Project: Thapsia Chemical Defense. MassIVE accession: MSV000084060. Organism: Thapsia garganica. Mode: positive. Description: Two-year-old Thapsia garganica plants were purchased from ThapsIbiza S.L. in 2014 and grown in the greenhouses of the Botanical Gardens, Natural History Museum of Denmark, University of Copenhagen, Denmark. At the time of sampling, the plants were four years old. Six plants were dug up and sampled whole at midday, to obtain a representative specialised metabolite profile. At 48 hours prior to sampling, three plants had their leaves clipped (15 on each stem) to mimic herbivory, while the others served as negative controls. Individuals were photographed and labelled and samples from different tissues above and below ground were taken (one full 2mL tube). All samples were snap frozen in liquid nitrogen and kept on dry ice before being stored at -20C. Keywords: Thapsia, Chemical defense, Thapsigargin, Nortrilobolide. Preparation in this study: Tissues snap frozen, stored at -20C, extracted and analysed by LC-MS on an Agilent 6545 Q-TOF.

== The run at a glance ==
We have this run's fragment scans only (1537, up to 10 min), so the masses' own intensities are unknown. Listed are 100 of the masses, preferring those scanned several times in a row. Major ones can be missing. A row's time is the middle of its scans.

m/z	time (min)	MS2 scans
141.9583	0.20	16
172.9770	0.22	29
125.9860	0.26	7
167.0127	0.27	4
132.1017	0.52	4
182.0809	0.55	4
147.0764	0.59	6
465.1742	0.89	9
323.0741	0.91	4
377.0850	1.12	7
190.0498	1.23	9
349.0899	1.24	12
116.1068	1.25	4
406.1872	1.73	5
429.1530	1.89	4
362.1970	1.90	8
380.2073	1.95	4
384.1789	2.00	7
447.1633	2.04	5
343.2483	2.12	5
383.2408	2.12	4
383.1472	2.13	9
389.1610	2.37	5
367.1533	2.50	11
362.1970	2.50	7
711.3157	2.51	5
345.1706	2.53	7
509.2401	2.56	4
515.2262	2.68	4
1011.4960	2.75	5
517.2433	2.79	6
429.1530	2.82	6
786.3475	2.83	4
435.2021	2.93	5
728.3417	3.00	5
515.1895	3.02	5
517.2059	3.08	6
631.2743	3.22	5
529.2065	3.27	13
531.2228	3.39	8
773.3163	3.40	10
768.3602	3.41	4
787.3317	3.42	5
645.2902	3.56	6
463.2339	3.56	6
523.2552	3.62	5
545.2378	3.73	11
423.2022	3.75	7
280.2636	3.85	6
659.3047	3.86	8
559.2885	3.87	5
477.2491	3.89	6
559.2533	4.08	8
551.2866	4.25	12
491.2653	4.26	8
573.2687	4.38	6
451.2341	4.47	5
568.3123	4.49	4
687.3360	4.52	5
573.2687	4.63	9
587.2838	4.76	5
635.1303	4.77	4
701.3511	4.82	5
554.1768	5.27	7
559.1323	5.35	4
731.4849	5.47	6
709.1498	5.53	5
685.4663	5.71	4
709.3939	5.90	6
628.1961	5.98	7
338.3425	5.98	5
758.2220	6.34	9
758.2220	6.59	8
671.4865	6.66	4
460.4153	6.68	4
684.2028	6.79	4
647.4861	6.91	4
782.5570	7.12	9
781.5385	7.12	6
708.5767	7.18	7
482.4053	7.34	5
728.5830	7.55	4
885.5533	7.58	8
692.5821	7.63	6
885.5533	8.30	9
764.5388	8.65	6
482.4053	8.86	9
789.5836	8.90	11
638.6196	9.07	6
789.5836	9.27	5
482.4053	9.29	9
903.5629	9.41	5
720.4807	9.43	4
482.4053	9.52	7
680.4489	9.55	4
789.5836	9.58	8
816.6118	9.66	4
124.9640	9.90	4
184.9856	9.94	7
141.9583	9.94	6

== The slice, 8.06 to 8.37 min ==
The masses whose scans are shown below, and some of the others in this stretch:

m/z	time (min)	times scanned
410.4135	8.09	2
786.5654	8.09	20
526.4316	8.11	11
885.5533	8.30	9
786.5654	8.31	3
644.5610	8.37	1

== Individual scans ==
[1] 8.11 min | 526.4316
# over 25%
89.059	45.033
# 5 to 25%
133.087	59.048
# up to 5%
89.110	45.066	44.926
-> Likely formula C27H56O8 ([M+NH4]+, ion C27H60NO8+). Confidence 0.71.
Chance of each structure for C27H56O8 [M+NH4]+:
  0.21 CCCCCCCCCCCCCOCCOCCOCCOCCOCCOCCOCCO
  0.79 other
Annotated peaks:
  45.033 C2H5O+

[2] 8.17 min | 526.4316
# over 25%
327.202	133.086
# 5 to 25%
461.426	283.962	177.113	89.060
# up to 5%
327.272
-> Likely formula C27H56O8 ([M+NH4]+, ion C27H60NO8+). Confidence 0.88. Class: Organooxygen compounds.
Annotated peaks:
  327.202 C14H31O8+ (loss of C13H29N)

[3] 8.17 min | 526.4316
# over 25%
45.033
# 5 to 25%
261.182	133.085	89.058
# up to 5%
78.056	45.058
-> Likely formula C27H56O8 ([M+NH4]+, ion C27H60NO8+). Confidence 0.71.
Chance of each structure for C27H56O8 [M+NH4]+:
  0.21 CCCCCCCCCCCCCOCCOCCOCCOCCOCCOCCOCCO
  0.79 other
Annotated peaks:
  45.033 C2H5O+

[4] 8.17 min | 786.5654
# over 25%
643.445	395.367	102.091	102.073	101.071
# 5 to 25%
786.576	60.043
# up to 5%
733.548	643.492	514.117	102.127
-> Ion formula probably C43H81NO9P+. A better scan would help confirm this.

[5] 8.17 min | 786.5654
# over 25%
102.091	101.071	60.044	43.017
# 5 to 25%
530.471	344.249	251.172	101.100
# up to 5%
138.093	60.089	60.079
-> A weak lead: PS O-37:3, C43H80NO9P, [M+H]+. A better scan would help confirm this. Confidence 0.69.
Annotated peaks:
  530.471 C31H65NO3P+
  102.091 C5H12NO+
  60.044 C2H6NO+
  43.017 C2H3O+

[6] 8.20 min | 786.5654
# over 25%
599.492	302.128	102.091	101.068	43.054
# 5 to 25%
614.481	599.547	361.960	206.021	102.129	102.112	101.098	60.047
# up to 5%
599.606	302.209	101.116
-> Ion formula probably C43H81NO9P+. A better scan would help confirm this. Confidence 0.66.
Annotated peaks:
  599.492 C38H65NO4+•
  206.021 C6H9NO5P+
  43.054 C3H7+

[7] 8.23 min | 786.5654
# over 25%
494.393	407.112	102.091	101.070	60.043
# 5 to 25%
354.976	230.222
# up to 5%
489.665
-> Ion formula probably C43H81NO9P+. A better scan would help confirm this. Confidence 0.62.
Annotated peaks:
  494.393 C26H57NO5P+

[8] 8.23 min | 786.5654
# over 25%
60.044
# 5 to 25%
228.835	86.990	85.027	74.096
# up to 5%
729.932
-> Ion formula probably C43H81NO9P+. A better scan would help confirm this. Confidence 0.66.

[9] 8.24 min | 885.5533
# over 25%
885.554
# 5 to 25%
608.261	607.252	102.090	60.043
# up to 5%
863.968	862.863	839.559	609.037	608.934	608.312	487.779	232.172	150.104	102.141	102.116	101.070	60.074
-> Ion formula probably C55H73N4O6+. Confidence 0.51.
Chance of each structure for C55H72N4O6 [M+H]+:
  0.13 Pheophytin-b, C=Cc1c(C)c2cc3nc(c4c5[nH]c(cc6nc(cc1[nH]2)C(C=O)=C6CC)c(C)c5C(=O)C4C(=O)OC)C(CCC(=O)OCC=C(C)CCCC(C)CCCC(C)CCCC(C)C)C3C
  0.06 C=CC1=C(C=O)c2cc3[nH]c(c4c5[nH]c(cc6nc(cc1n2)C(C)=C6CC)c(C)c5C(O)=C4C(=O)OC)C(CCC(=O)OCC=C(C)CCCC(C)CCCC(C)CCCC(C)C)C3C
  0.05 C=CC1=C(C)c2cc3[nH]c(c4c5[nH]c(cc6nc(cc1n2)C(C=O)=C6CC)c(C)c5C(O)=C4C(=O)OC)C(CCC(=O)OCC=C(C)CCCC(C)CCCC(C)CCCC(C)C)C3C
  0.04 CCC1=C(C)c2cc3[nH]c(cc4nc(c5c6[nH]c(cc1n2)c(C)c6C(O)=C5C(=O)OC)C(CCC(=O)OCC=C(C)CCCC(C)CCCC(C)CCCC(C)C)=C4C)c(C)c3C(C)=O
  0.04 C=CC1=C(CO)c2cc3[nH]c(cc4nc(c5c6[nH]c(cc1n2)c(C)c6C(O)=C5C(=O)OC)C(CCC(=O)OCC=C(C)CCCC(C)CCCC(C)CCCC(C)C)C4C)c(C)c3C=C
  0.68 other
Annotated peaks:
  885.554 C55H73N4O6+ (precursor)
  608.261 C35H36N4O6+•
  607.252 C35H35N4O6+
  150.104 C10H14O+•
  101.070 C4H9N2O+

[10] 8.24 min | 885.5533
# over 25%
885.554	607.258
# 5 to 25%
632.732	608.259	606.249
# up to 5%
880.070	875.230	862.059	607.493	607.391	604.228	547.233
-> Ion formula probably C55H73N4O6+. Confidence 0.79. Class: Tetrapyrroles and derivatives.
Chance of each structure for C55H72N4O6 [M+H]+:
  0.13 Pheophytin-b, C=Cc1c(C)c2cc3nc(c4c5[nH]c(cc6nc(cc1[nH]2)C(C=O)=C6CC)c(C)c5C(=O)C4C(=O)OC)C(CCC(=O)OCC=C(C)CCCC(C)CCCC(C)CCCC(C)C)C3C
  0.09 CCC1=C(C)c2cc3[nH]c(cc4nc(c5c6[nH]c(cc1n2)c(C)c6C(O)=C5C(=O)OC)C(CCC(=O)OCC=C(C)CCCC(C)CCCC(C)CCCC(C)C)=C4C)c(C)c3C(C)=O
  0.08 C=Cc1c(C=O)c2cc3nc(c4c5[nH]c(cc6nc(cc1[nH]2)C(C)=C6CC)c(C)c5C(=O)C4C(=O)OC)C(CCC(=O)OCC=C(C)CCCC(C)CCCC(C)CCCC(C)C)C3C
  0.07 C=CC1=C(CO)c2cc3[nH]c(cc4nc(c5c6[nH]c(cc1n2)c(C)c6C(O)=C5C(=O)OC)C(CCC(=O)OCC=C(C)CCCC(C)CCCC(C)CCCC(C)C)C4C)c(C)c3C=C
  0.06 C=CC1=C(C)c2cc3[nH]c(c4c5nc(cc6[nH]c(cc1n2)c(C=O)c6CC)C(C)=C5C(=O)C4C(=O)OC)C(CCC(=O)OCC=C(C)CCCC(C)CCCC(C)CCCC(C)C)C3C
  0.57 other
Annotated peaks:
  885.554 C55H73N4O6+ (precursor)
  607.258 C35H35N4O6+
  606.249 C35H34N4O6+•
  547.233 C33H31N4O4+

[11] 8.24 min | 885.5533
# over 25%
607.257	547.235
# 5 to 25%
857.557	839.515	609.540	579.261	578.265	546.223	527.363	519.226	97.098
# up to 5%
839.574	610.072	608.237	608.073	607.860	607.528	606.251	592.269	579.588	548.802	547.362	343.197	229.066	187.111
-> [M+H]+ of C55H72N4O6; a weak lead is Pheophytin-b, C=Cc1c(C)c2cc3nc(c4c5[nH]c(cc6nc(cc1[nH]2)C(C=O)=C6CC)c(C)c5C(=O)C4C(=O)OC)C(CCC(=O)OCC=C(C)CCCC(C)CCCC(C)CCCC(C)C)C3C or something close to it. Confidence 0.51.
Chance of each structure for C55H72N4O6 [M+H]+:
  0.37 Pheophytin-b, C=Cc1c(C)c2cc3nc(c4c5[nH]c(cc6nc(cc1[nH]2)C(C=O)=C6CC)c(C)c5C(=O)C4C(=O)OC)C(CCC(=O)OCC=C(C)CCCC(C)CCCC(C)CCCC(C)C)C3C
  0.63 other
Annotated peaks:
  857.557 C54H73N4O5+ (loss of CO)
  839.515 C53H67N4O5+ (loss of C2H6O)
  607.257 C35H35N4O6+
  592.269 C37H38NO6+
  579.261 C34H35N4O5+
  578.265 C35H36N3O5+
  547.235 C33H31N4O4+
  546.223 C35H32NO5+
  187.111 C13H15O+

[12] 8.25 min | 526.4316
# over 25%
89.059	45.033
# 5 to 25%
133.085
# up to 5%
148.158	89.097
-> Likely formula C27H56O8 ([M+NH4]+, ion C27H60NO8+). Confidence 0.70. Class: Organooxygen compounds.
Chance of each structure for C27H56O8 [M+NH4]+:
  0.21 CCCCCCCCCCCCCOCCOCCOCCOCCOCCOCCOCCO
  0.79 other
Annotated peaks:
  45.033 C2H5O+

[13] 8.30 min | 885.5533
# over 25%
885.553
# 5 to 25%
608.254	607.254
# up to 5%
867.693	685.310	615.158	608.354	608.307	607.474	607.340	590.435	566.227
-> Ion formula probably C55H73N4O6+. Confidence 0.81.
Chance of each structure for C55H72N4O6 [M+H]+:
  0.20 CCC1=C(C)c2cc3[nH]c(cc4nc(c5c6[nH]c(cc1n2)c(C)c6C(O)=C5C(=O)OC)C(CCC(=O)OCC=C(C)CCCC(C)CCCC(C)CCCC(C)C)=C4C)c(C)c3C(C)=O
  0.11 C=CC1=C(C=O)c2cc3[nH]c(c4c5[nH]c(cc6nc(cc1n2)C(C)=C6CC)c(C)c5C(O)=C4C(=O)OC)C(CCC(=O)OCC=C(C)CCCC(C)CCCC(C)CCCC(C)C)C3C
  0.10 C=CC1=C(C)c2cc3[nH]c(c4c5[nH]c(cc6nc(cc1n2)C(C=O)=C6CC)c(C)c5C(O)=C4C(=O)OC)C(CCC(=O)OCC=C(C)CCCC(C)CCCC(C)CCCC(C)C)C3C
  0.09 Pheophytin-b, C=Cc1c(C)c2cc3nc(c4c5[nH]c(cc6nc(cc1[nH]2)C(C=O)=C6CC)c(C)c5C(=O)C4C(=O)OC)C(CCC(=O)OCC=C(C)CCCC(C)CCCC(C)CCCC(C)C)C3C
  0.05 C=Cc1c(C=O)c2cc3nc(c4c5[nH]c(cc6nc(cc1[nH]2)C(C)=C6CC)c(C)c5C(O)=C4C(=O)OC)C(CCC(=O)OCC=C(C)CCCC(C)CCCC(C)CCCC(C)C)C3C
  0.45 other
Annotated peaks:
  885.553 C55H73N4O6+ (precursor)
  608.307 C37H42N3O5+
  607.254 C35H35N4O6+
  566.227 C33H32N3O6+

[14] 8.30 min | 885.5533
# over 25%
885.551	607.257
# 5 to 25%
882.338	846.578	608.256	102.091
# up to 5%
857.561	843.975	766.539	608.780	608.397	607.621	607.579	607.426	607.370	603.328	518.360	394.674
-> Likely formula C55H72N4O6 ([M+H]+, ion C55H73N4O6+). Confidence 0.72. Class: Tetrapyrroles and derivatives.
Chance of each structure for C55H72N4O6 [M+H]+:
  0.10 Pheophytin-b, C=Cc1c(C)c2cc3nc(c4c5[nH]c(cc6nc(cc1[nH]2)C(C=O)=C6CC)c(C)c5C(=O)C4C(=O)OC)C(CCC(=O)OCC=C(C)CCCC(C)CCCC(C)CCCC(C)C)C3C
  0.08 CCC1=C(C)c2cc3[nH]c(cc4nc(c5c6[nH]c(cc1n2)c(C)c6C(O)=C5C(=O)OC)C(CCC(=O)OCC=C(C)CCCC(C)CCCC(C)CCCC(C)C)=C4C)c(C)c3C(C)=O
  0.06 C=CC1=C(CO)c2cc3[nH]c(cc4nc(c5c6[nH]c(cc1n2)c(C)c6C(O)=C5C(=O)OC)C(CCC(=O)OCC=C(C)CCCC(C)CCCC(C)CCCC(C)C)C4C)c(C)c3C=C
  0.05 CCC1=C(C)c2cc3[nH]c(cc4nc(c5c6[nH]c(cc1n2)c(C)c6C(=O)C=5C(=O)OC)C(CCC(=O)OCC=C(C)CCCC(C)CCCC(C)CCCC(C)C)=C4C)c(C)c3=C(C)O
  0.05 C=CC1=C(C)c2cc3[nH]c(c4c5[nH]c(cc6nc(cc1n2)C(CO)=C6C=C)c(C)c5C(O)=C4C(=O)OC)C(CCC(=O)OCC=C(C)CCCC(C)CCCC(C)CCCC(C)C)C3C
  0.66 other
Annotated peaks:
  885.551 C55H73N4O6+ (precursor)
  607.257 C35H35N4O6+
  102.091 C5H12NO+

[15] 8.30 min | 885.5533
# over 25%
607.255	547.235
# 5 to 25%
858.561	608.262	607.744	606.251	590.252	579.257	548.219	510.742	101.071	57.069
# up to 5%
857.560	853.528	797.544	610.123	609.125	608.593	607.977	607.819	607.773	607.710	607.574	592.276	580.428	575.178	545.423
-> Likely formula C55H72N4O6 ([M+H]+, ion C55H73N4O6+). Confidence 0.71.
Chance of each structure for C55H72N4O6 [M+H]+:
  0.20 Pheophytin-b, C=Cc1c(C)c2cc3nc(c4c5[nH]c(cc6nc(cc1[nH]2)C(C=O)=C6CC)c(C)c5C(=O)C4C(=O)OC)C(CCC(=O)OCC=C(C)CCCC(C)CCCC(C)CCCC(C)C)C3C
  0.11 C=CC1=C(C)c2cc3[nH]c(c4c5nc(cc6[nH]c(cc1n2)c(C=O)c6CC)C(C)=C5C(=O)C4C(=O)OC)C(CCC(=O)OCC=C(C)CCCC(C)CCCC(C)CCCC(C)C)C3C
  0.05 C=Cc1c(C=O)c2cc3nc(c4c5[nH]c(cc6nc(cc1[nH]2)C(C)=C6CC)c(C)c5C(=O)C4C(=O)OC)C(CCC(=O)OCC=C(C)CCCC(C)CCCC(C)CCCC(C)C)C3C
  0.03 C=CC1=C(C)c2cc3[nH]c(c4c5[nH]c(cc6nc(cc1n2)C(C=O)=C6CC)c(C)c5C(O)=C4C(=O)OC)C(CCC(=O)OCC=C(C)CCCC(C)CCCC(C)CCCC(C)C)C3C
  0.03 pheophytin b, C=Cc1c(C)c2cc3nc(c4c5nc(cc6[nH]c(cc1[nH]2)c(C=O)c6CC)C(C)=C5C(=O)C4C(=O)OC)C(CCC(=O)OCC=C(C)CCCC(C)CCCC(C)CCCC(C)C)C3C
  0.58 other
Annotated peaks:
  857.560 C54H73N4O5+ (loss of CO)
  607.255 C35H35N4O6+
  590.252 C37H36NO6+
  579.257 C34H35N4O5+
  548.219 C33H30N3O5+
  547.235 C33H31N4O4+
  101.071 C4H9N2O+
  57.069 C4H9+

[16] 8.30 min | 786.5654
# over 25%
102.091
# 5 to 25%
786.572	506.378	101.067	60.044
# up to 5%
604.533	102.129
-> Ion formula probably C43H81NO9P+. A better scan would help confirm this. Confidence 0.57.
Annotated peaks:
  786.572 C43H81NO9P+ (precursor)
  506.378 C30H53NO3P+

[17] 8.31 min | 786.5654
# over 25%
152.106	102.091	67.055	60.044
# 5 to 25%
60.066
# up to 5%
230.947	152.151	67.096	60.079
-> Ion formula probably C43H81NO9P+. A better scan would help confirm this. Confidence 0.67.
Annotated peaks:
  152.106 C9H14NO+
  67.055 C5H7+

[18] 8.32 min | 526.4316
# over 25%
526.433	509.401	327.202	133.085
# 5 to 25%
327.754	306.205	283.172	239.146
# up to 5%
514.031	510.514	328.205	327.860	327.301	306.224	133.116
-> Likely formula C27H56O8 ([M+NH4]+, ion C27H60NO8+). A better scan would help confirm this. Confidence 0.90.
Annotated peaks:
  526.433 C27H60NO8+ (precursor)
  509.401 C27H57O8+ (loss of NH3)
  327.202 C14H31O8+ (loss of C13H29N)

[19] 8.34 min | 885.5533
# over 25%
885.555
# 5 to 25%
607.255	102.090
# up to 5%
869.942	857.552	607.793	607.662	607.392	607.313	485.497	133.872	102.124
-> Ion formula probably C55H73N4O6+. Confidence 0.63.
Chance of each structure for C55H72N4O6 [M+H]+:
  0.20 C=CC1=C(C)c2cc3[nH]c(c4c5[nH]c(cc6nc(cc1n2)C(C=O)=C6CC)c(C)c5C(O)=C4C(=O)OC)C(CCC(=O)OCC=C(C)CCCC(C)CCCC(C)CCCC(C)C)C3C
  0.08 Pheophytin-b, C=Cc1c(C)c2cc3nc(c4c5[nH]c(cc6nc(cc1[nH]2)C(C=O)=C6CC)c(C)c5C(=O)C4C(=O)OC)C(CCC(=O)OCC=C(C)CCCC(C)CCCC(C)CCCC(C)C)C3C
  0.07 C=CC1=C(C=O)c2cc3[nH]c(c4c5[nH]c(cc6nc(cc1n2)C(C)=C6CC)c(C)c5C(O)=C4C(=O)OC)C(CCC(=O)OCC=C(C)CCCC(C)CCCC(C)CCCC(C)C)C3C
  0.05 CCC1=C(C)c2cc3[nH]c(cc4nc(c5c6[nH]c(cc1n2)c(C)c6C(O)=C5C(=O)OC)C(CCC(=O)OCC=C(C)CCCC(C)CCCC(C)CCCC(C)C)=C4C)c(C)c3C(C)=O
  0.05 C=CC1=C(C)c2cc3[nH]c(c4c5nc(cc6[nH]c(cc1n2)c(C=O)c6CC)C(C)=C5C(=O)C4C(=O)OC)C(CCC(=O)OCC=C(C)CCCC(C)CCCC(C)CCCC(C)C)C3C
  0.55 other
Annotated peaks:
  885.555 C55H73N4O6+ (precursor)
  857.552 C54H73N4O5+ (loss of CO)
  607.313 C38H43N2O5+
  607.255 C35H35N4O6+
  102.090 C5H12NO+

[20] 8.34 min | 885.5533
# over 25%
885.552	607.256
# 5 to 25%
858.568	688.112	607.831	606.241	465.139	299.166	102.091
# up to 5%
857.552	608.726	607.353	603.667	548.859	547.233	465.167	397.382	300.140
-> Likely formula C55H72N4O6 ([M+H]+, ion C55H73N4O6+). Confidence 0.72.
Chance of each structure for C55H72N4O6 [M+H]+:
  0.19 Pheophytin-b, C=Cc1c(C)c2cc3nc(c4c5[nH]c(cc6nc(cc1[nH]2)C(C=O)=C6CC)c(C)c5C(=O)C4C(=O)OC)C(CCC(=O)OCC=C(C)CCCC(C)CCCC(C)CCCC(C)C)C3C
  0.08 C=CC1=C(C)c2cc3[nH]c(c4c5nc(cc6[nH]c(cc1n2)c(C=O)c6CC)C(C)=C5C(=O)C4C(=O)OC)C(CCC(=O)OCC=C(C)CCCC(C)CCCC(C)CCCC(C)C)C3C
  0.07 C=CC1=C(CO)c2cc3[nH]c(cc4nc(c5c6[nH]c(cc1n2)c(C)c6C(O)=C5C(=O)OC)C(CCC(=O)OCC=C(C)CCCC(C)CCCC(C)CCCC(C)C)C4C)c(C)c3C=C
  0.06 CCC1=C(C)c2cc3[nH]c(cc4nc(c5c6[nH]c(cc1n2)c(C)c6C(O)=C5C(=O)OC)C(CCC(=O)OCC=C(C)CCCC(C)CCCC(C)CCCC(C)C)=C4C)c(C)c3C(C)=O
  0.05 C=Cc1c(C=O)c2cc3nc(c4c5[nH]c(cc6nc(cc1[nH]2)C(C)=C6CC)c(C)c5C(O)=C4C(=O)OC)C(CCC(=O)OCC=C(C)CCCC(C)CCCC(C)CCCC(C)C)C3C
  0.55 other
Annotated peaks:
  885.552 C55H73N4O6+ (precursor)
  607.256 C35H35N4O6+
  397.382 C29H49+
  102.091 C5H12NO+

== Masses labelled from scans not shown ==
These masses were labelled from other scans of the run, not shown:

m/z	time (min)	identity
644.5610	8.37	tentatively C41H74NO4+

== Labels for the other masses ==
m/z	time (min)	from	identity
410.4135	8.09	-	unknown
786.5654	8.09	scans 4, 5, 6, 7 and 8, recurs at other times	tentatively PS O-37:3, C43H80NO9P [M+H]+ (perhaps background, or a peak's tail)
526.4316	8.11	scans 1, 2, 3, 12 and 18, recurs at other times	probably C27H56O8 [M+NH4]+ (perhaps background, or a peak's tail)
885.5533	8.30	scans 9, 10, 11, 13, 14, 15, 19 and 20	tentatively Pheophytin-b or an isomer, C55H72N4O6 [M+H]+
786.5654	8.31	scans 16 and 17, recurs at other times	tentatively C43H81NO9P+ (perhaps background, or a peak's tail)